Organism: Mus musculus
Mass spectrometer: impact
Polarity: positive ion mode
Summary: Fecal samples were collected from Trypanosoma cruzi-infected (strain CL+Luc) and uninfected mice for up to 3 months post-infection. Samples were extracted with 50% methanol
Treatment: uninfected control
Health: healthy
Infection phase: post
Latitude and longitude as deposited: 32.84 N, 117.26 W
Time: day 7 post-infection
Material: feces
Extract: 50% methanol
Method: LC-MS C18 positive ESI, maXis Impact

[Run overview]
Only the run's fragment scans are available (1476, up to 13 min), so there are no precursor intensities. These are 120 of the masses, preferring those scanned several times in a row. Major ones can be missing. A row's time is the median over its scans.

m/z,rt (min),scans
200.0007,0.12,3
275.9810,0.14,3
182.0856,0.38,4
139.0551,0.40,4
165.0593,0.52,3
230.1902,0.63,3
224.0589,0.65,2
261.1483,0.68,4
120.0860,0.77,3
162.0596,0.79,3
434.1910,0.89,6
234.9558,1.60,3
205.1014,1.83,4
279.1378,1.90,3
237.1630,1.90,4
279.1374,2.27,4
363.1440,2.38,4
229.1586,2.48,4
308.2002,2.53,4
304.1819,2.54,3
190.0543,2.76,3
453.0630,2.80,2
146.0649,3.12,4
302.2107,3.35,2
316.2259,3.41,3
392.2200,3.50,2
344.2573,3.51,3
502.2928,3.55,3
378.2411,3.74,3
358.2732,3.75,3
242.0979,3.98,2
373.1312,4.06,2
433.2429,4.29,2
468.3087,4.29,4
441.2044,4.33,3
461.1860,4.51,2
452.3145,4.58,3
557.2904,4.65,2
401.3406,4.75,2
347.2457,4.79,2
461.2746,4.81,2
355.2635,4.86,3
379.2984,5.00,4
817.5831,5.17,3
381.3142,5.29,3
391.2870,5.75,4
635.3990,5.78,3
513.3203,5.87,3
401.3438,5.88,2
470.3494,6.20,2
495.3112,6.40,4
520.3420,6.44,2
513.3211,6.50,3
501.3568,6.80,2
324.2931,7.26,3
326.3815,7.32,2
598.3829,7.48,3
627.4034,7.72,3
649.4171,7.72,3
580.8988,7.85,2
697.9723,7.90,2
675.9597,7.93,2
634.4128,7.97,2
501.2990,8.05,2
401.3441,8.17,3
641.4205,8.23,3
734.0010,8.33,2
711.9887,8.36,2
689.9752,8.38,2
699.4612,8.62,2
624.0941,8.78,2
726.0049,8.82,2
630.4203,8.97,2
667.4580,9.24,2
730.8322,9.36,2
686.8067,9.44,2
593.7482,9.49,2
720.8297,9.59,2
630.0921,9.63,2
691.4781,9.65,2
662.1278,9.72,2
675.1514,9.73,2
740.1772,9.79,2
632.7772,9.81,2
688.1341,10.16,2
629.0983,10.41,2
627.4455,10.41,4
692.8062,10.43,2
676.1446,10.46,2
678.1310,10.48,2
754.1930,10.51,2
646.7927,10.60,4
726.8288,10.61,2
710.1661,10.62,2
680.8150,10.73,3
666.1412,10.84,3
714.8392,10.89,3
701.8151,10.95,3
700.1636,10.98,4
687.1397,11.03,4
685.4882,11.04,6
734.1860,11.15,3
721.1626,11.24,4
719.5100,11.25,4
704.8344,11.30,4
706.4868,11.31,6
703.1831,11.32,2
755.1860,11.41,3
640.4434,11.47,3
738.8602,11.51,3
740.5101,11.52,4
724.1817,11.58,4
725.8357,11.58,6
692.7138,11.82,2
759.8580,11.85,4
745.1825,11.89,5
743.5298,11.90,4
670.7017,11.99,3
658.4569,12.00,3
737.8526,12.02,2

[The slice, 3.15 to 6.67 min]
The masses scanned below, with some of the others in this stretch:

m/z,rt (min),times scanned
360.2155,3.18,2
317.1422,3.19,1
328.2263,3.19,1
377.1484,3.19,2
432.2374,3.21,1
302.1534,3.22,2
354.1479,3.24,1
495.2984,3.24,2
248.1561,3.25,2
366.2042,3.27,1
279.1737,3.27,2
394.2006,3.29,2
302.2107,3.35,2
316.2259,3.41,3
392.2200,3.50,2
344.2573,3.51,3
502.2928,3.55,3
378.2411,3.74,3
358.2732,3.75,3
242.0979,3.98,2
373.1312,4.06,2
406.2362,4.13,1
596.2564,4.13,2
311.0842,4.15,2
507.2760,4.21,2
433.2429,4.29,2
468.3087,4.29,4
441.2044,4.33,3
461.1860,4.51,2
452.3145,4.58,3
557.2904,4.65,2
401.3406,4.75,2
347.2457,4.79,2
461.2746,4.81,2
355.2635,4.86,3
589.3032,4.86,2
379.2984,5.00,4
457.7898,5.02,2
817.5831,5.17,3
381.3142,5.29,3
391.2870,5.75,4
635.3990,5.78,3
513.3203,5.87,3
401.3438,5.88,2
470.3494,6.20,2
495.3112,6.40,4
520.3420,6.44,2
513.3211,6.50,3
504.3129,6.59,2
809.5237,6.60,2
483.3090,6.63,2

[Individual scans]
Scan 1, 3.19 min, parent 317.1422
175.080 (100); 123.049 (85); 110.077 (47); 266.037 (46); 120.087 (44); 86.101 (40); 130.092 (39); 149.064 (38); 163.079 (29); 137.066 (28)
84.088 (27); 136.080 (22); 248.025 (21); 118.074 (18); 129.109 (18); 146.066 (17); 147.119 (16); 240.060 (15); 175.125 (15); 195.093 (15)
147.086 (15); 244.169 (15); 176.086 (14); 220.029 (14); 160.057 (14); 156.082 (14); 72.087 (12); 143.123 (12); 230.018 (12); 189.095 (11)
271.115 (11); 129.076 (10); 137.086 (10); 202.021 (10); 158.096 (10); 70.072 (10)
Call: Best ion formula, uncertain: C18H21O5+. This scan alone may not settle the call. Some main peaks are unassigned, so the spectrum may be mixed.

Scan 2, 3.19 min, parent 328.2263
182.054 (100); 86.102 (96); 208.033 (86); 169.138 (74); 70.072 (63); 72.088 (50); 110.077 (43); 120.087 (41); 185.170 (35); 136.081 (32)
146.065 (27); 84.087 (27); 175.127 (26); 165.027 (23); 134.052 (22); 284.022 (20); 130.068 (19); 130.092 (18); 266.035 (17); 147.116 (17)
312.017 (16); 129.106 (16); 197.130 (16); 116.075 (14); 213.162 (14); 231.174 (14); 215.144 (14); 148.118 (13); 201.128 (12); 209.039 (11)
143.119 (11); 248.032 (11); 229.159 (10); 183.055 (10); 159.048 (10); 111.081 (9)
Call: Best ion formula, uncertain: C16H30N3O4+. This scan alone may not settle the call. Some main peaks are unassigned, so the spectrum may be mixed.

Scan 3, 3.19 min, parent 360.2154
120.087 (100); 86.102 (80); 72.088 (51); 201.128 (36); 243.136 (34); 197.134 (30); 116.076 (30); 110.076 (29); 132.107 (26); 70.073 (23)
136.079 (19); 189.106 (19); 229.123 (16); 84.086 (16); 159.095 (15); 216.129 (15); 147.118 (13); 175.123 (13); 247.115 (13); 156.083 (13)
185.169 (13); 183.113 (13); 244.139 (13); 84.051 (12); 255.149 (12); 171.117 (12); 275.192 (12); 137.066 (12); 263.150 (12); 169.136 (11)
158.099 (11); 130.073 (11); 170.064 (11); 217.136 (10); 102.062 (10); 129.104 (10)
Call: The ion is C16H30N3O6+. This scan alone may not settle the call. Some main peaks are unassigned, so the spectrum may be mixed.

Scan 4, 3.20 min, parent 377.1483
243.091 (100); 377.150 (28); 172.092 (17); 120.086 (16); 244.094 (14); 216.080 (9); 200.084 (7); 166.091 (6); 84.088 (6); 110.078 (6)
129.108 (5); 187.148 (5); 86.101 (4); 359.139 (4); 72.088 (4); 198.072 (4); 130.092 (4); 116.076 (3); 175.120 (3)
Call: Likely Riboflavin, Cc1cc2nc3c(=O)[nH]c(=O)nc-3n(CC(O)C(O)C(O)CO)c2cc1C (C17H20N4O6, [M+H]+). Confidence 0.90. Likely class: Pteridines and derivatives.
Assigned peaks: 187.148 = C14H19+ | 200.084 = C11H10N3O+ | 359.139 = C17H19N4O5+ (H2O lost) | 377.150 = C17H21N4O6+ (precursor)
Ranked candidates for C17H20N4O6 [M+H]+: Riboflavin, Cc1cc2nc3c(=O)[nH]c(=O)nc-3n(CC(O)C(O)C(O)CO)c2cc1C, p=0.90 | not listed, p=0.10

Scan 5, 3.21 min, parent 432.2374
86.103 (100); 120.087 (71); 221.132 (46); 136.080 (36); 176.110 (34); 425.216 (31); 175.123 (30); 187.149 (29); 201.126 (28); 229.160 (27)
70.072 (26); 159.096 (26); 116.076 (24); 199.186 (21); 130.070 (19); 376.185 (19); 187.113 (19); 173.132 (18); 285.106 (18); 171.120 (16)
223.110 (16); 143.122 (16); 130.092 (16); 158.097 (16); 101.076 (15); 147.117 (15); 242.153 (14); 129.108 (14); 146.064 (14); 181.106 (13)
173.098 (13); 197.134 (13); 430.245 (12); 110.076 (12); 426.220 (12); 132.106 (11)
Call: Neutral losses: C8H13NO5 to 229.160. Fragments with one fitting formula: 158.097 C11H12N+. No formula scored well. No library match.

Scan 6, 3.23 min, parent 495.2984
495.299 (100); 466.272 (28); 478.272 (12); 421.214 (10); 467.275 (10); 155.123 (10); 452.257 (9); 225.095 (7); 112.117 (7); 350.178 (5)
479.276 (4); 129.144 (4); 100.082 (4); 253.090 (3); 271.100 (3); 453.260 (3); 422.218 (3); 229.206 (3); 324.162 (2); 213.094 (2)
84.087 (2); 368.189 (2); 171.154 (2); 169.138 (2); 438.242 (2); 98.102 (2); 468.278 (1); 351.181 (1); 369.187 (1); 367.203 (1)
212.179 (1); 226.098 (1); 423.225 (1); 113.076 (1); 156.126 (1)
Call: Likely formula C28H38N4O4 ([M+H]+, ion C28H39N4O4+). Confidence 0.77. Likely class: Macrolactams.
Assigned peaks: 213.094 = C14H13O2+ | 324.162 = C20H22NO3+ | 350.178 = C22H24NO3+ | 368.189 = C22H26NO4+ | 369.187 = C26H25O2+ | 421.214 = C25H29N2O4+ (C3H10N2 lost) | 438.242 = C25H32N3O4+ (C3H7N lost) | 452.257 = C26H34N3O4+ (C2H5N lost) | 466.272 = C27H36N3O4+ (CH3N lost) | 478.272 = C28H36N3O4+ (NH3 lost) | 495.299 = C28H39N4O4+ (precursor)
Ranked candidates for C28H38N4O4 [M+H]+: O=C1CC2NCCCNCCCCN(CCCN1)C(=O)CCc1ccc(O)c(c1)Oc1ccc2cc1 (in silico), p=0.17 | not listed, p=0.83

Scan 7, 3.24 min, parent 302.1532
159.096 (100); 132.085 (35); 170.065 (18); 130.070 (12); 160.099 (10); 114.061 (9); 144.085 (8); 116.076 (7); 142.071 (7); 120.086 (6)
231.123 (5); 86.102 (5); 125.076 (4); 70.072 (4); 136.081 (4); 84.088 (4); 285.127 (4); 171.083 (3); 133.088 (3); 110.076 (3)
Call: Best ion formula, uncertain: C16H20N3O3+. This scan alone may not settle the call. Some main peaks are unassigned, so the spectrum may be mixed.

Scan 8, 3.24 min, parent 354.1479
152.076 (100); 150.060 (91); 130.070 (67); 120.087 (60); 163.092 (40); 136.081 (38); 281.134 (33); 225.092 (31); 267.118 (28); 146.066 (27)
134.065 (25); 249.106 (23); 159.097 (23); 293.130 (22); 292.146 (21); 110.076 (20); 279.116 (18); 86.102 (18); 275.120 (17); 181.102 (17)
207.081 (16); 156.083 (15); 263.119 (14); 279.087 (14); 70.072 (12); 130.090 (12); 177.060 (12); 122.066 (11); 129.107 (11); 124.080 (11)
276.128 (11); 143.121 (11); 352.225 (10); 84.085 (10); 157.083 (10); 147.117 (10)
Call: Best ion formula, uncertain: C19H20N3O4+. Some main peaks are unassigned, so the spectrum may be mixed.

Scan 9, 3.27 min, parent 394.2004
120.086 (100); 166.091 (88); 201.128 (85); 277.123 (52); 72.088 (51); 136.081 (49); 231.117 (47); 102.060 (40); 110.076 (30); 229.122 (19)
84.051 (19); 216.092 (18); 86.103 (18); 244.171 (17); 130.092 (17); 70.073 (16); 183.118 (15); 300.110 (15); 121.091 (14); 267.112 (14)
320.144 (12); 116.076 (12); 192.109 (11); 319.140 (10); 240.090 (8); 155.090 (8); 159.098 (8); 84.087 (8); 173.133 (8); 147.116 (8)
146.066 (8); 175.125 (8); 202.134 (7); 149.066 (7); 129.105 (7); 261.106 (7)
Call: Best ion formula, uncertain: C19H28N3O6+.

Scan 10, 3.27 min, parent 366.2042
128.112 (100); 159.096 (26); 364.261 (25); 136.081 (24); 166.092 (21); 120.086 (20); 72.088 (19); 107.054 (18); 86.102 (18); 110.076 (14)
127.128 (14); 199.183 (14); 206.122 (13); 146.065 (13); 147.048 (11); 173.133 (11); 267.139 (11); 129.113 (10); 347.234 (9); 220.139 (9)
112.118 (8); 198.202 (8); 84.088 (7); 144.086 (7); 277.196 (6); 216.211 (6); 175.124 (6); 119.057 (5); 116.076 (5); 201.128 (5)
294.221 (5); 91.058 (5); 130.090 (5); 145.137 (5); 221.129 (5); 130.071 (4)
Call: Best ion formula, uncertain: C18H28N3O5+. Some main peaks are unassigned, so the spectrum may be mixed.

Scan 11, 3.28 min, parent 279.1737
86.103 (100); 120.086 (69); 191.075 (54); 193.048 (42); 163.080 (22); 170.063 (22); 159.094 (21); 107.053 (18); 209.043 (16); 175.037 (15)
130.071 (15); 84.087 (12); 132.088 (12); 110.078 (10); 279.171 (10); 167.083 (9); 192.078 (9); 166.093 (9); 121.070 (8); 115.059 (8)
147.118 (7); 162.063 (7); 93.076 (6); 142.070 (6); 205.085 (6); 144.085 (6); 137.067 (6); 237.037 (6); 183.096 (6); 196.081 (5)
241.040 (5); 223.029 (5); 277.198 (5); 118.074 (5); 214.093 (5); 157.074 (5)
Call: Best ion formula, uncertain: C15H23N2O3+. This scan alone may not settle the call. Some main peaks are unassigned, so the spectrum may be mixed.

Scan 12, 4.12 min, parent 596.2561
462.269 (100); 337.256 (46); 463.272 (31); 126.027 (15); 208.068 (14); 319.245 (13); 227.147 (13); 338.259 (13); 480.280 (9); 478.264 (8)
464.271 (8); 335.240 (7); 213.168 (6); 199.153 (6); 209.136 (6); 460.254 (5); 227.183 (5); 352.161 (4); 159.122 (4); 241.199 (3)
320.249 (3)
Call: Tentatively 3-Sulfocholyltaurine, CC(CCC(=O)NCCS(=O)(=O)O)C1CCC2C3C(O)CC4CC(OS(=O)(=O)O)CCC4(C)C3CC(O)C12C or a related isomer (C26H45NO10S2, [M+H]+). Confidence 0.53. Likely class: Steroids and steroid derivatives.
Assigned peaks: 199.153 = C12H23S+ | 209.136 = C13H21S+ | 213.168 = C13H25S+ | 227.147 = C13H23OS+ | 227.183 = C14H27S+ | 480.280 = C22H42NO10+
Ranked candidates for C26H45NO10S2 [M+H]+: 3-Sulfocholyltaurine, CC(CCC(=O)NCCS(=O)(=O)O)C1CCC2C3C(O)CC4CC(OS(=O)(=O)O)CCC4(C)C3CC(O)C12C, p=0.40 | CC(CCC(=O)NCCS(=O)(=O)O)C1CCC2C3C(OS(=O)(=O)O)CC4CC(O)CCC4(C)C3CC(O)C12C, p=0.13 | CC(CCC(=O)NCCS(=O)(=O)O)C1CCC2C3C(OS(=O)(=O)O)C(O)C4CC(O)CCC4(C)C3CCC12C, p=0.06 | not listed, p=0.41

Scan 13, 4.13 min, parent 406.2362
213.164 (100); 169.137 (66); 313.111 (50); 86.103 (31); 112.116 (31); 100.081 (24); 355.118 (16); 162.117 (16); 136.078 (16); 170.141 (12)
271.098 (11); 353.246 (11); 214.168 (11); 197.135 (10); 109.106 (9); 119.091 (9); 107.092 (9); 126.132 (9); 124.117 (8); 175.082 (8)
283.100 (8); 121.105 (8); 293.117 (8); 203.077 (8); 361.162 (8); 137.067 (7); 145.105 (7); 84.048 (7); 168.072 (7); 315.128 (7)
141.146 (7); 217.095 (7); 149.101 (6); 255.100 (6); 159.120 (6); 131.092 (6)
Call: Best ion formula, uncertain: C21H32N3O5+. This scan alone may not settle the call. Some main peaks are unassigned, so the spectrum may be mixed.

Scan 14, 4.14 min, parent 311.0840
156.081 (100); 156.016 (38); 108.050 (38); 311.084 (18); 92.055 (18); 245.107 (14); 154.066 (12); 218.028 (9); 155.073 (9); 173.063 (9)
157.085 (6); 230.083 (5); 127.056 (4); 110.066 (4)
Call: Likely Sulfadimethoxine, COc1cc(NS(=O)(=O)c2ccc(N)cc2)nc(OC)n1 (C12H14N4O4S, [M+H]+). Confidence 0.77.
Assigned peaks: 108.050 = C3H10NOS+ | 127.056 = C10H7+ | 156.081 = C11H10N+ | 218.028 = C11H8NO2S+ (CH7N3O2 lost) | 245.107 = C12H13N4O2+ (H2O2S lost) | 311.084 = C12H15N4O4S+ (precursor)
Ranked candidates for C12H14N4O4S [M+H]+: Sulfadimethoxine, COc1cc(NS(=O)(=O)c2ccc(N)cc2)nc(OC)n1, p=0.77 | sulphamoprine, COc1cc(OC)nc(NS(=O)(=O)c2ccc(N)cc2)n1, p=0.09 | Sulfadoxine, COc1ncnc(NS(=O)(=O)c2ccc(N)cc2)c1OC, p=0.05 | not listed, p=0.09

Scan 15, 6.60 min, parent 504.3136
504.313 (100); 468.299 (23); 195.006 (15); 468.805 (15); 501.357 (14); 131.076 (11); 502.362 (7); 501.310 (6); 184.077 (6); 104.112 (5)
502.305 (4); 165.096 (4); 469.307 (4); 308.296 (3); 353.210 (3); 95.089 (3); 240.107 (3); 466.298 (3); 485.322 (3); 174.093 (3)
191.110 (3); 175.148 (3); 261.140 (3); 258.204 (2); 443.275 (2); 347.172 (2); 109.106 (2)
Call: Best ion formula, uncertain: C25H47NO7P+. May be an in-source fragment.

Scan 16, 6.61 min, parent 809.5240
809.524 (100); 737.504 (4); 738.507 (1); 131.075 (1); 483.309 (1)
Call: Likely formula C39H78O15 ([M+Na]+, ion C39H78NaO15+). Another ion of the same compound would help confirm this. Confidence 0.72.

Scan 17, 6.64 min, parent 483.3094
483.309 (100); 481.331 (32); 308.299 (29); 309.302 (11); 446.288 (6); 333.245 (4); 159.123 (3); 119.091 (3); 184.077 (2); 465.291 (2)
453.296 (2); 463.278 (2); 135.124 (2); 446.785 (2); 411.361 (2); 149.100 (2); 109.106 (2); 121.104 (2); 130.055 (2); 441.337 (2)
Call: The ion is C28H44NaO5+. Another ion of the same compound would help confirm this.

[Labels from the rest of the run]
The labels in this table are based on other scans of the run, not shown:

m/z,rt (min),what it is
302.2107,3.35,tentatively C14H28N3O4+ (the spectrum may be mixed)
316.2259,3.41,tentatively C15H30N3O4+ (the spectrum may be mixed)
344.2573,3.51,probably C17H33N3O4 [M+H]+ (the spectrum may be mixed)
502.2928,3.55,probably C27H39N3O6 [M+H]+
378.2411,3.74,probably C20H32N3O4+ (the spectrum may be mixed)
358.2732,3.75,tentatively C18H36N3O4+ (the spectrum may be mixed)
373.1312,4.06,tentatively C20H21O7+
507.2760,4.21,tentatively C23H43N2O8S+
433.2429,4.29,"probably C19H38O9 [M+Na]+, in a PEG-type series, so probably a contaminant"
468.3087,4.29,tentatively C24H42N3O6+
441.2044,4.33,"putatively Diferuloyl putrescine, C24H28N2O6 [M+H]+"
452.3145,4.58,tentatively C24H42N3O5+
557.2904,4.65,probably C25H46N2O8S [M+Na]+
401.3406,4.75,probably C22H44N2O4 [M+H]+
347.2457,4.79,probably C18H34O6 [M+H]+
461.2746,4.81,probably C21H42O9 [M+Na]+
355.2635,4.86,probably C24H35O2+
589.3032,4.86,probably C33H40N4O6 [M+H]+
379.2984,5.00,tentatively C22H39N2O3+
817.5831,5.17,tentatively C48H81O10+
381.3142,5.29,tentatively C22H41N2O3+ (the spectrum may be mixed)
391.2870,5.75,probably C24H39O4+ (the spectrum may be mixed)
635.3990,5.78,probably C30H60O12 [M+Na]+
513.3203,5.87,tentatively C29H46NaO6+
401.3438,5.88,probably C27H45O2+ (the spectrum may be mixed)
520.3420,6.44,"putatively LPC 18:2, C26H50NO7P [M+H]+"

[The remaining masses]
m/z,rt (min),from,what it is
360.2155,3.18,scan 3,probably C16H30N3O6+ (the spectrum may be mixed)
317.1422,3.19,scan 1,tentatively C18H21O5+ (the spectrum may be mixed)
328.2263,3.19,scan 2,tentatively C16H30N3O4+ (the spectrum may be mixed)
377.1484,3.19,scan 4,"likely Riboflavin, C17H20N4O6 [M+H]+"
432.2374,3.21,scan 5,unlabelled
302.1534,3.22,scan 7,tentatively C16H20N3O3+ (the spectrum may be mixed)
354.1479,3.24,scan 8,tentatively C19H20N3O4+ (the spectrum may be mixed)
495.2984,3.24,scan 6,probably C28H38N4O4 [M+H]+
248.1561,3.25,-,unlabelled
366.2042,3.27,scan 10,tentatively C18H28N3O5+ (the spectrum may be mixed)
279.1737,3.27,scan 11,tentatively C15H23N2O3+ (the spectrum may be mixed)
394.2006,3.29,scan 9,tentatively C19H28N3O6+
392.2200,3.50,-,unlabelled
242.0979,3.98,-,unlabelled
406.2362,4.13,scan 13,tentatively C21H32N3O5+ (the spectrum may be mixed)
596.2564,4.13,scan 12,"tentatively 3-Sulfocholyltaurine or an isomer, C26H45NO10S2 [M+H]+"
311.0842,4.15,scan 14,"likely Sulfadimethoxine, C12H14N4O4S [M+H]+, often an added standard"
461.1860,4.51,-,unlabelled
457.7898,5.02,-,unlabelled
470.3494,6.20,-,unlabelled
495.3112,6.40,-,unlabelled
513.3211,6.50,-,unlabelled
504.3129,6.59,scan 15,tentatively C25H47NO7P+
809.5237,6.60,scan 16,probably C39H78O15 [M+Na]+
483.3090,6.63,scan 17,probably C28H44NaO5+